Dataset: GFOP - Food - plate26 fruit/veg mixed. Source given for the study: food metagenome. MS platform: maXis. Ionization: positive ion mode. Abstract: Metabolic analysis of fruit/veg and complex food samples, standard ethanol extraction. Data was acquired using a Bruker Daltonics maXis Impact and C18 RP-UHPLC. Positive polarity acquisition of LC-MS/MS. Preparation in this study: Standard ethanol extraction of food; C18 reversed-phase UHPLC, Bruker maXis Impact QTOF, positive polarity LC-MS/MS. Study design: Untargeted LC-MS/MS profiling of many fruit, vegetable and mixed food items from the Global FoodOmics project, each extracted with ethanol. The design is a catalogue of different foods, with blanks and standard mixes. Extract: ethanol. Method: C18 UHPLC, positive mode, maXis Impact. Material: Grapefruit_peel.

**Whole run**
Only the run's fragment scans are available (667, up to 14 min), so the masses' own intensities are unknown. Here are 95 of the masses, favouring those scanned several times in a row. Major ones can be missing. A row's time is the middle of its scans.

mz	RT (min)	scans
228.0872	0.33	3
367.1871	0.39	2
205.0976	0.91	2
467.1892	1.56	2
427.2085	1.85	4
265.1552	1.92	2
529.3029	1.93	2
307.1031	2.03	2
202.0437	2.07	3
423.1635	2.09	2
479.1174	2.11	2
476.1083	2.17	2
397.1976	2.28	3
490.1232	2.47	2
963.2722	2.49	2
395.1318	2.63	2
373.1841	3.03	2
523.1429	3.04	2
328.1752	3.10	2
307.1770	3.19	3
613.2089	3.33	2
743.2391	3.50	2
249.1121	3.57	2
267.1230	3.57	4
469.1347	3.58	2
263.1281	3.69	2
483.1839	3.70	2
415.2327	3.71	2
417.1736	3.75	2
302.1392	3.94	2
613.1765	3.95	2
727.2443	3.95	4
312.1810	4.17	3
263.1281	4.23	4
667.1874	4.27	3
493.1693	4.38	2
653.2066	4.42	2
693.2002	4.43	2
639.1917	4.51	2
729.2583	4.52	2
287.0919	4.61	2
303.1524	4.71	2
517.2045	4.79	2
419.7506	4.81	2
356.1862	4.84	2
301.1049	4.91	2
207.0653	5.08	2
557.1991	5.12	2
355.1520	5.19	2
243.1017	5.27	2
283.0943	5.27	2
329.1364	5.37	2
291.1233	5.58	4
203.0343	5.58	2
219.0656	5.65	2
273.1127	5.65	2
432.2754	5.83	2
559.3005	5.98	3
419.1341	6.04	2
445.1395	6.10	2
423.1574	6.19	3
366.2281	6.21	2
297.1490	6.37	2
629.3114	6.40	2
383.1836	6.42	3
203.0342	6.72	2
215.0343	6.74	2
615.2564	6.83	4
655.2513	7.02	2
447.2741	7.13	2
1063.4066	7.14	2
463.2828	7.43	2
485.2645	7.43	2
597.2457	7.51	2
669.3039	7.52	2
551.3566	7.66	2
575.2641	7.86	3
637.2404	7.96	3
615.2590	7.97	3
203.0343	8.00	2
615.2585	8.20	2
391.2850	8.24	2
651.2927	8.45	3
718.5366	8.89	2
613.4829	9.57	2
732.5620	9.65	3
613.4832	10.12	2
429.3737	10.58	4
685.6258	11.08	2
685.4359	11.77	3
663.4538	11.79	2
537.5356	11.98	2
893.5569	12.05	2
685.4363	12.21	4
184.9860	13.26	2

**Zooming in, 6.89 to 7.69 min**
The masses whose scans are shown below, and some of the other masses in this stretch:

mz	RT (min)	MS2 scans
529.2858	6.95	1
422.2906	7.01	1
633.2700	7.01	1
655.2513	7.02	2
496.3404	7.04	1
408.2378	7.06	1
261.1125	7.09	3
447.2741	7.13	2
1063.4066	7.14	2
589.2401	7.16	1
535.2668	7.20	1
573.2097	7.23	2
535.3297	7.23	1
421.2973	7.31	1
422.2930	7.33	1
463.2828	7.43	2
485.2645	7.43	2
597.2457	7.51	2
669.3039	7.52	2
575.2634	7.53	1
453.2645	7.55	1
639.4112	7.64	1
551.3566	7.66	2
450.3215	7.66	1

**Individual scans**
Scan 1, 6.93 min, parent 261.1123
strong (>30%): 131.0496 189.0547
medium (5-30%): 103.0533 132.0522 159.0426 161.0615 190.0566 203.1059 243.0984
Ion formula probably C15H17O4+. Another ion of the same compound would help confirm this.
Peak assignments:
  189.0547: C11H9O3+ loss of C4H8O
  131.0496: C9H7O+ loss of C6H10O3

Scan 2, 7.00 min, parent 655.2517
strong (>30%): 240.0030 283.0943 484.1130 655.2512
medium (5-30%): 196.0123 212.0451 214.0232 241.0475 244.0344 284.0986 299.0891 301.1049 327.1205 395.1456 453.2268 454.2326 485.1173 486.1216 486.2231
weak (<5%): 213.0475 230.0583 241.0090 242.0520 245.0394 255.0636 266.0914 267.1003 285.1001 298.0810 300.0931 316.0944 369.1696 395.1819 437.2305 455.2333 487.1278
Likely formula C36H40O10 ([M+Na]+, ion C36H40NaO10+).
Peak assignments:
  655.2512: precursor
  484.1130: C26H21NaO8+•
  327.1205: C17H20NaO5+
  301.1049: C15H18NaO5+
  299.0891: C15H16NaO5+
  283.0943: C15H16NaO4+
  244.0344: C11H9NaO5+•
  241.0475: C12H10NaO4+
  212.0451: C11H9NaO3+•
Possible structures for C36H40O10 [M+Na]+ (probability):
  COc1ccc2ccc(=O)oc2c1CC1OC2(C=Cc3c(cc4occc4c3OCC=C(C)CCC(O)C(C)(C)O)O2)OC1(C)C (in silico) (15%)
  something else (85%)

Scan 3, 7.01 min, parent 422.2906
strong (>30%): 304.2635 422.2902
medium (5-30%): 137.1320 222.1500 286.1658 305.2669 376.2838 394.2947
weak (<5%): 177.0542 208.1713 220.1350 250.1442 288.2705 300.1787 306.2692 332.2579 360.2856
Candidate ion formulas, none certain: C24H40NO5+, score 0.85. If right, neutral C24H39NO5, [M+H]+. If C24H40NO5+: fragments: 394.2947 C23H40NO4+, 332.2579 C21H34NO2+, 304.2635 C20H34NO+, 286.1658 C14H24NO5+, 250.1442 C14H20NO3+, 222.1500 C13H20NO2+, 177.0542 C10H9O3+, 137.1320 C10H17+.

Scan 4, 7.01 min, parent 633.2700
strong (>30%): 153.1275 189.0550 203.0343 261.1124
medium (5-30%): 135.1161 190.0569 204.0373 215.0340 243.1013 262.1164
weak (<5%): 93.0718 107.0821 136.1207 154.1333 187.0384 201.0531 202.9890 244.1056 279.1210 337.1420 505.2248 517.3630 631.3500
Appears at about the same time as scan 2, and the two masses fit one molecule, C36H40O10, as [M+Na]+ there and [M+H]+ here. So this ion is probably C36H41O10+.
Peak assignments:
  261.1124: C15H17O4+
  243.1013: C15H15O3+
  215.0340: C12H7O4+
  203.0343: C11H7O4+
  189.0550: C11H9O3+
  153.1275: C10H17O+
  135.1161: C10H15+
Possible structures for C36H40O10 [M+H]+ (probability):
  COc1ccc2ccc(=O)oc2c1CC(O)C(C)(C)OC(CCC(C)=CCOc1c2ccoc2cc2oc(=O)ccc12)C(C)(C)O (in silico) (13%)
  something else (87%)

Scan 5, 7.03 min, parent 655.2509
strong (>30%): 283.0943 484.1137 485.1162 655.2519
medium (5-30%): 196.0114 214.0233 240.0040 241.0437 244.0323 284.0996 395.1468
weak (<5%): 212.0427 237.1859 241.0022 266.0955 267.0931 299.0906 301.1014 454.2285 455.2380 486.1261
Likely formula C36H40O10 ([M+Na]+, ion C36H40NaO10+).
Peak assignments:
  655.2519: precursor
  484.1137: C26H21NaO8+•
  395.1468: C21H24NaO6+
  283.0943: C15H16NaO4+
  237.1859: C15H25O2+
Possible structures for C36H40O10 [M+Na]+ (probability):
  COc1ccc2ccc(=O)oc2c1CC1OC2(C=Cc3c(cc4occc4c3OCC=C(C)CCC(O)C(C)(C)O)O2)OC1(C)C (in silico) (15%)
  something else (85%)

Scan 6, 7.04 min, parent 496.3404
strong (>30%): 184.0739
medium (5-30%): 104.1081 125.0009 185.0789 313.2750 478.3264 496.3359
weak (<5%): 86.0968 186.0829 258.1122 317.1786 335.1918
Fragments are those of a lysophosphatidylcholine. Mass fits LPC 16:0, C24H50NO7P, as [M+H]+.
Peak assignments:
  496.3359: precursor
  313.2750: C19H37O3+ loss of C5H14NO4P
  184.0739: C5H15NO4P+
  125.0009: C2H6O4P+
  104.1081: C5H14NO+

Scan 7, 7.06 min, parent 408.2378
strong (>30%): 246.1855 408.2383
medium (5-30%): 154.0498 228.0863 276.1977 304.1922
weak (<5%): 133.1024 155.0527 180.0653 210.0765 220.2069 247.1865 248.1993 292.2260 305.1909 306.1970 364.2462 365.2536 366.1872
Losses from the precursor: C6H10O5 to 246.1855. Low-mass fragments fit 154.0498 C7H8NO3+. Candidate ion formulas, none certain: C22H34NO6+, score 0.29.

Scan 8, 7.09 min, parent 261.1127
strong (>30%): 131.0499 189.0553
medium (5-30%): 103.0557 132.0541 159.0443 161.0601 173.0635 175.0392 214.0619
The ion is C15H17O4+.
Peak assignments:
  189.0553: C11H9O3+ loss of C4H8O
  175.0392: C10H7O3+ loss of C5H10O
  161.0601: C10H9O2+ loss of C5H8O2
  159.0443: C10H7O2+ loss of C5H10O2
  131.0499: C9H7O+ loss of C6H10O3

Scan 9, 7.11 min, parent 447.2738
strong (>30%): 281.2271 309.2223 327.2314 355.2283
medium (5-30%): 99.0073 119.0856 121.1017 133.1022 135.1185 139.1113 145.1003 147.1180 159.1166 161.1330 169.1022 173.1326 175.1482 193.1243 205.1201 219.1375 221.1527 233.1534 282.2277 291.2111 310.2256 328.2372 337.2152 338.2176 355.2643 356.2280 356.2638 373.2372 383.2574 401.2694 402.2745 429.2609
Ion formula probably C26H39O6+.
Peak assignments:
  401.2694: C25H37O4+ loss of CH2O2
  373.2372: C23H33O4+ loss of C3H6O2
  355.2643: C24H35O2+ loss of C2H4O4
  355.2283: C23H31O3+ loss of C3H8O3
  327.2314: C22H31O2+ loss of C4H8O4
  309.2223: C22H29O+ loss of C4H10O5
  281.2271: C21H29+ loss of C5H10O6
  233.1534: C15H21O2+
  219.1375: C14H19O2+
  175.1482: C13H19+
  173.1326: C13H17+
  169.1022: C13H13+
  161.1330: C12H17+
  159.1166: C12H15+
  147.1180: C11H15+
  139.1113: C9H15O+
  133.1022: C10H13+
  121.1017: C9H13+
  119.0856: C9H11+
  99.0073: C4H3O3+
Possible structures for C26H38O6 [M+H]+ (probability):
  CCOC(=O)C1C2CC3C4(C)CCCC(C)(C(=O)O)C4CCC3(C=C2C(C)C)C1C(=O)O (26%)
  something else (74%)

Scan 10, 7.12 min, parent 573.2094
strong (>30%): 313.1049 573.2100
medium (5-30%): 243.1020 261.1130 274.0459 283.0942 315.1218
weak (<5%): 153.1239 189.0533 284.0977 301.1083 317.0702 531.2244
Ion formula probably C31H34NaO9+. A better scan would help confirm this.
Peak assignments:
  573.2100: precursor
  315.1218: C16H20NaO5+
  313.1049: C16H18NaO5+
  301.1083: C17H17O5+
  283.0942: C15H16NaO4+
  274.0459: C12H11NaO6+•
  261.1130: C15H17O4+
  243.1020: C15H15O3+
  189.0533: C9H10NaO3+

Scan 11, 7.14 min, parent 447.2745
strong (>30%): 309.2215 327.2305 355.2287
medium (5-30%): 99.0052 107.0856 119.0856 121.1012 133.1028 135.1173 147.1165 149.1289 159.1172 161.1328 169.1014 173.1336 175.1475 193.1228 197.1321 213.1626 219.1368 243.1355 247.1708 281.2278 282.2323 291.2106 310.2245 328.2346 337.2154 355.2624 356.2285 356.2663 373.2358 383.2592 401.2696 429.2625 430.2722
Ion formula probably C26H39O6+.
Peak assignments:
  401.2696: C25H37O4+ loss of CH2O2
  383.2592: C25H35O3+ loss of CH2O2 + H2O
  355.2287: C23H31O3+ loss of C3H8O3
  309.2215: C22H29O+ loss of C4H10O5
  281.2278: C21H29+ loss of C5H10O6
  197.1321: C15H17+
  193.1228: C12H17O2+
  175.1475: C13H19+
  173.1336: C13H17+
  169.1014: C13H13+
  161.1328: C12H17+
  159.1172: C12H15+
  147.1165: C11H15+
  135.1173: C10H15+
  121.1012: C9H13+
  119.0856: C9H11+
  107.0856: C8H11+
Possible structures for C26H38O6 [M+H]+ (probability):
  CCOC(=O)C1C2CC3C4(C)CCCC(C)(C(=O)O)C4CCC3(C=C2C(C)C)C1C(=O)O (26%)
  something else (74%)

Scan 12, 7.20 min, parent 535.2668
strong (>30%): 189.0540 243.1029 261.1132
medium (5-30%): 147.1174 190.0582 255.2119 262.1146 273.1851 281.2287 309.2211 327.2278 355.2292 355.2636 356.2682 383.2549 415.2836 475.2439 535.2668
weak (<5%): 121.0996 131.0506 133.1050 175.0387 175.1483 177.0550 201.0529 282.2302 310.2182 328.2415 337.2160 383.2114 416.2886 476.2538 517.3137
Ion formula probably C30H40NaO7+.
Peak assignments:
  535.2668: precursor
  355.2636: C24H35O2+ loss of C6H5NaO5
  337.2160: C23H29O2+ loss of C7H11NaO5
  309.2211: C22H29O+
  273.1851: C18H25O2+
  261.1132: C15H17O4+
  255.2119: C19H27+
  243.1029: C15H15O3+
  189.0540: C11H9O3+
  147.1174: C11H15+

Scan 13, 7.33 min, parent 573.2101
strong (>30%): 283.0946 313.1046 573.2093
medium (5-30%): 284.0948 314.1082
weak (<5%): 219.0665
Likely formula C31H34O9 ([M+Na]+, ion C31H34NaO9+).
Peak assignments:
  573.2093: precursor
  313.1046: C16H18NaO5+
  283.0946: C15H16NaO4+
  219.0665: C12H11O4+

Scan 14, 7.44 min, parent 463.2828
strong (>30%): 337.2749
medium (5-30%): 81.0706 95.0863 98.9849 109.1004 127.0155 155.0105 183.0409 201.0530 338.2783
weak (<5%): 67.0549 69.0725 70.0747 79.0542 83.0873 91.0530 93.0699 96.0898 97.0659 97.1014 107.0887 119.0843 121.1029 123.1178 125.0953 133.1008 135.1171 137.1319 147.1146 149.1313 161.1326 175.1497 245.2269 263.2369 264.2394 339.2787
[M+H]+ of C23H43O7P; a weak lead is CCCCCC=CCC=CCCCCCCCC(=O)OCC(O)COP(=O)(O)OCC or something close to it. Likely class: Glycerophospholipids.
Peak assignments:
  337.2749: C21H37O3+ loss of C2H7O4P
  263.2369: C18H31O+
  201.0530: C5H14O6P+
  155.0105: C3H8O5P+
  133.1008: C10H13+
  127.0155: C2H8O4P+
  123.1178: C9H15+
  98.9849: H4O4P+
  95.0863: C7H11+
  81.0706: C6H9+
Possible structures for C23H43O7P [M+H]+ (probability):
  CCCCCC=CCC=CCCCCCCCC(=O)OCC(O)COP(=O)(O)OCC (41%)
  CCCCCC=CCC=CCCCCCCCC(=O)OC(CO)COP(=O)(O)OCC (in silico) (5%)
  something else (54%)

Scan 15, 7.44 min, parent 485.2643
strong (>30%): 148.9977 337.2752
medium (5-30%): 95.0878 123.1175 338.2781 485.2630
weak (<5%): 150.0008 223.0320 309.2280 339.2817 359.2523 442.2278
Comes out with scan 14, and the two masses fit one molecule, C23H43O7P, as [M+H]+ there and [M+Na]+ here. [M+Na]+ of C23H43O7P; a weak lead is CCCCCC=CCC=CCCCCCCCC(=O)OCC(O)COP(=O)(O)OCC or something close to it.
Peak assignments:
  485.2630: precursor
  337.2752: C21H37O3+ loss of C2H6NaO4P
  148.9977: C2H7NaO4P+
  123.1175: C9H15+
Possible structures for C23H43O7P [M+Na]+ (probability):
  CCCCCC=CCC=CCCCCCCCC(=O)OCC(O)COP(=O)(O)OCC (35%)
  CCCCCC=CCC=CCCCCCCCC(=O)OCC(O)COP(=O)(OC)OC (in silico) (7%)
  something else (58%)

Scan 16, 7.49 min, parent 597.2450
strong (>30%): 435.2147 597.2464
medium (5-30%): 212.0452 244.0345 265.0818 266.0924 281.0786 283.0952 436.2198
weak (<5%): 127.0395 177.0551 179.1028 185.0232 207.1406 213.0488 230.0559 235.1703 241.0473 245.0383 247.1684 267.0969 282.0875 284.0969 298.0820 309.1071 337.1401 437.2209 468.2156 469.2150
Likely formula C34H38O8 ([M+Na]+, ion C34H38NaO8+).
Peak assignments:
  597.2464: precursor
  435.2147: C25H32NaO5+ loss of C9H6O3
  283.0952: C15H16NaO4+
  281.0786: C15H14NaO4+
  266.0924: C15H15NaO3+•
  244.0345: C11H9NaO5+•
  241.0473: C12H10NaO4+
  212.0452: C11H9NaO3+•

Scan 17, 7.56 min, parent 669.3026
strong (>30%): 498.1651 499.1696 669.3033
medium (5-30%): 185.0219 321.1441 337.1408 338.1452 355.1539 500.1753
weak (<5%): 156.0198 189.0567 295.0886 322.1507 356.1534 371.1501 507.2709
Likely formula C38H46O9 ([M+Na]+, ion C38H46NaO9+). A better scan would help confirm this.
Peak assignments:
  669.3033: precursor
  507.2709: C29H40NaO6+ loss of C9H6O3
  498.1651: C28H27NaO7+•
  355.1539: C21H23O5+
  337.1408: C19H22NaO4+
  185.0219: C9H6NaO3+
Possible structures for C38H46O9 [M+Na]+ (probability):
  CC(=CCOc1ccc2ccc(=O)oc2c1)CCC(OC(CCC(C)=CCOc1ccc2ccc(=O)oc2c1)C(C)(C)O)C(C)(C)O (in silico) (12%)
  something else (88%)

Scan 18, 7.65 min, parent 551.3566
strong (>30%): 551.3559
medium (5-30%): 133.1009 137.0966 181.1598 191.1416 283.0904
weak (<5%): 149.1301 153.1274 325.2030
Low-mass fragments fit 153.1274 C10H17O+, 137.0966 C9H13O+, 133.1009 C10H13+.

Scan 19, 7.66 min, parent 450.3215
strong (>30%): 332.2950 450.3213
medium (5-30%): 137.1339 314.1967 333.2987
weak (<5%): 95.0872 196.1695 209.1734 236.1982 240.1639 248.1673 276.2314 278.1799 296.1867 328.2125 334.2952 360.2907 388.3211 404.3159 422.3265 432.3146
Candidate ion formulas, none certain: C26H44NO5+, score 0.93. If right, neutral C26H43NO5, [M+H]+. If C26H44NO5+: assigned product ions: 422.3265 C25H44NO4+, 332.2950 C22H38NO+, 314.1967 C16H28NO5+.

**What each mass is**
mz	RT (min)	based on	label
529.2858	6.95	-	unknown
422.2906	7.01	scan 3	unknown
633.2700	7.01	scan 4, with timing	probably [M+H]+ of the molecule that gives 655.2513 (C36H40O10)
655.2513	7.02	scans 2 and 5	probably C36H40O10 [M+Na]+
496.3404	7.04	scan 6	LPC 16:0, C24H50NO7P [M+H]+
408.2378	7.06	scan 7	unknown
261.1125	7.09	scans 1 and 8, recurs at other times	tentatively C15H17O4+ (perhaps background, or a peak's tail)
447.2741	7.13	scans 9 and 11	tentatively C26H39O6+
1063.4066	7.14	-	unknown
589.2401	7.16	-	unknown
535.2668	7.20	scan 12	tentatively C30H40NaO7+
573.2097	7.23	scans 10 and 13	probably C31H34O9 [M+Na]+
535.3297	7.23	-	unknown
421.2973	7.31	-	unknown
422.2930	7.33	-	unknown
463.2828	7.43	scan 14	tentatively CCCCCC=CCC=CCCCCCCCC(=O)OCC(O)COP(=O)(O)OCC or an isomer, C23H43O7P [M+H]+
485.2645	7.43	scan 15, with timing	probably [M+Na]+ of the molecule that gives 463.2828 (tentatively CCCCCC=CCC=CCCCCCCCC(=O)OCC(O)COP(=O)(O)OCC or an isomer)
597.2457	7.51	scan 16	probably C34H38O8 [M+Na]+
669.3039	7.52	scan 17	probably C38H46O9 [M+Na]+
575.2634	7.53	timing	probably [M+H]+ of the molecule that gives 597.2457 (C34H38O8)
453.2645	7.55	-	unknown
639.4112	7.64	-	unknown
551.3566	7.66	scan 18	unknown
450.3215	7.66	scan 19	unknown

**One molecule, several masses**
- At 7.02 min, 2 masses probably come from one molecule, C36H40O10: 655.2513 [M+Na]+ and 633.2700 [M+H]+.
- At 7.43 min, 2 masses probably come from one molecule, tentatively CCCCCC=CCC=CCCCCCCCC(=O)OCC(O)COP(=O)(O)OCC or an isomer (C23H43O7P): 463.2828 [M+H]+ and 485.2645 [M+Na]+.
- At 7.51 min, 2 masses probably come from one molecule, C34H38O8: 597.2457 [M+Na]+ and 575.2634 [M+H]+.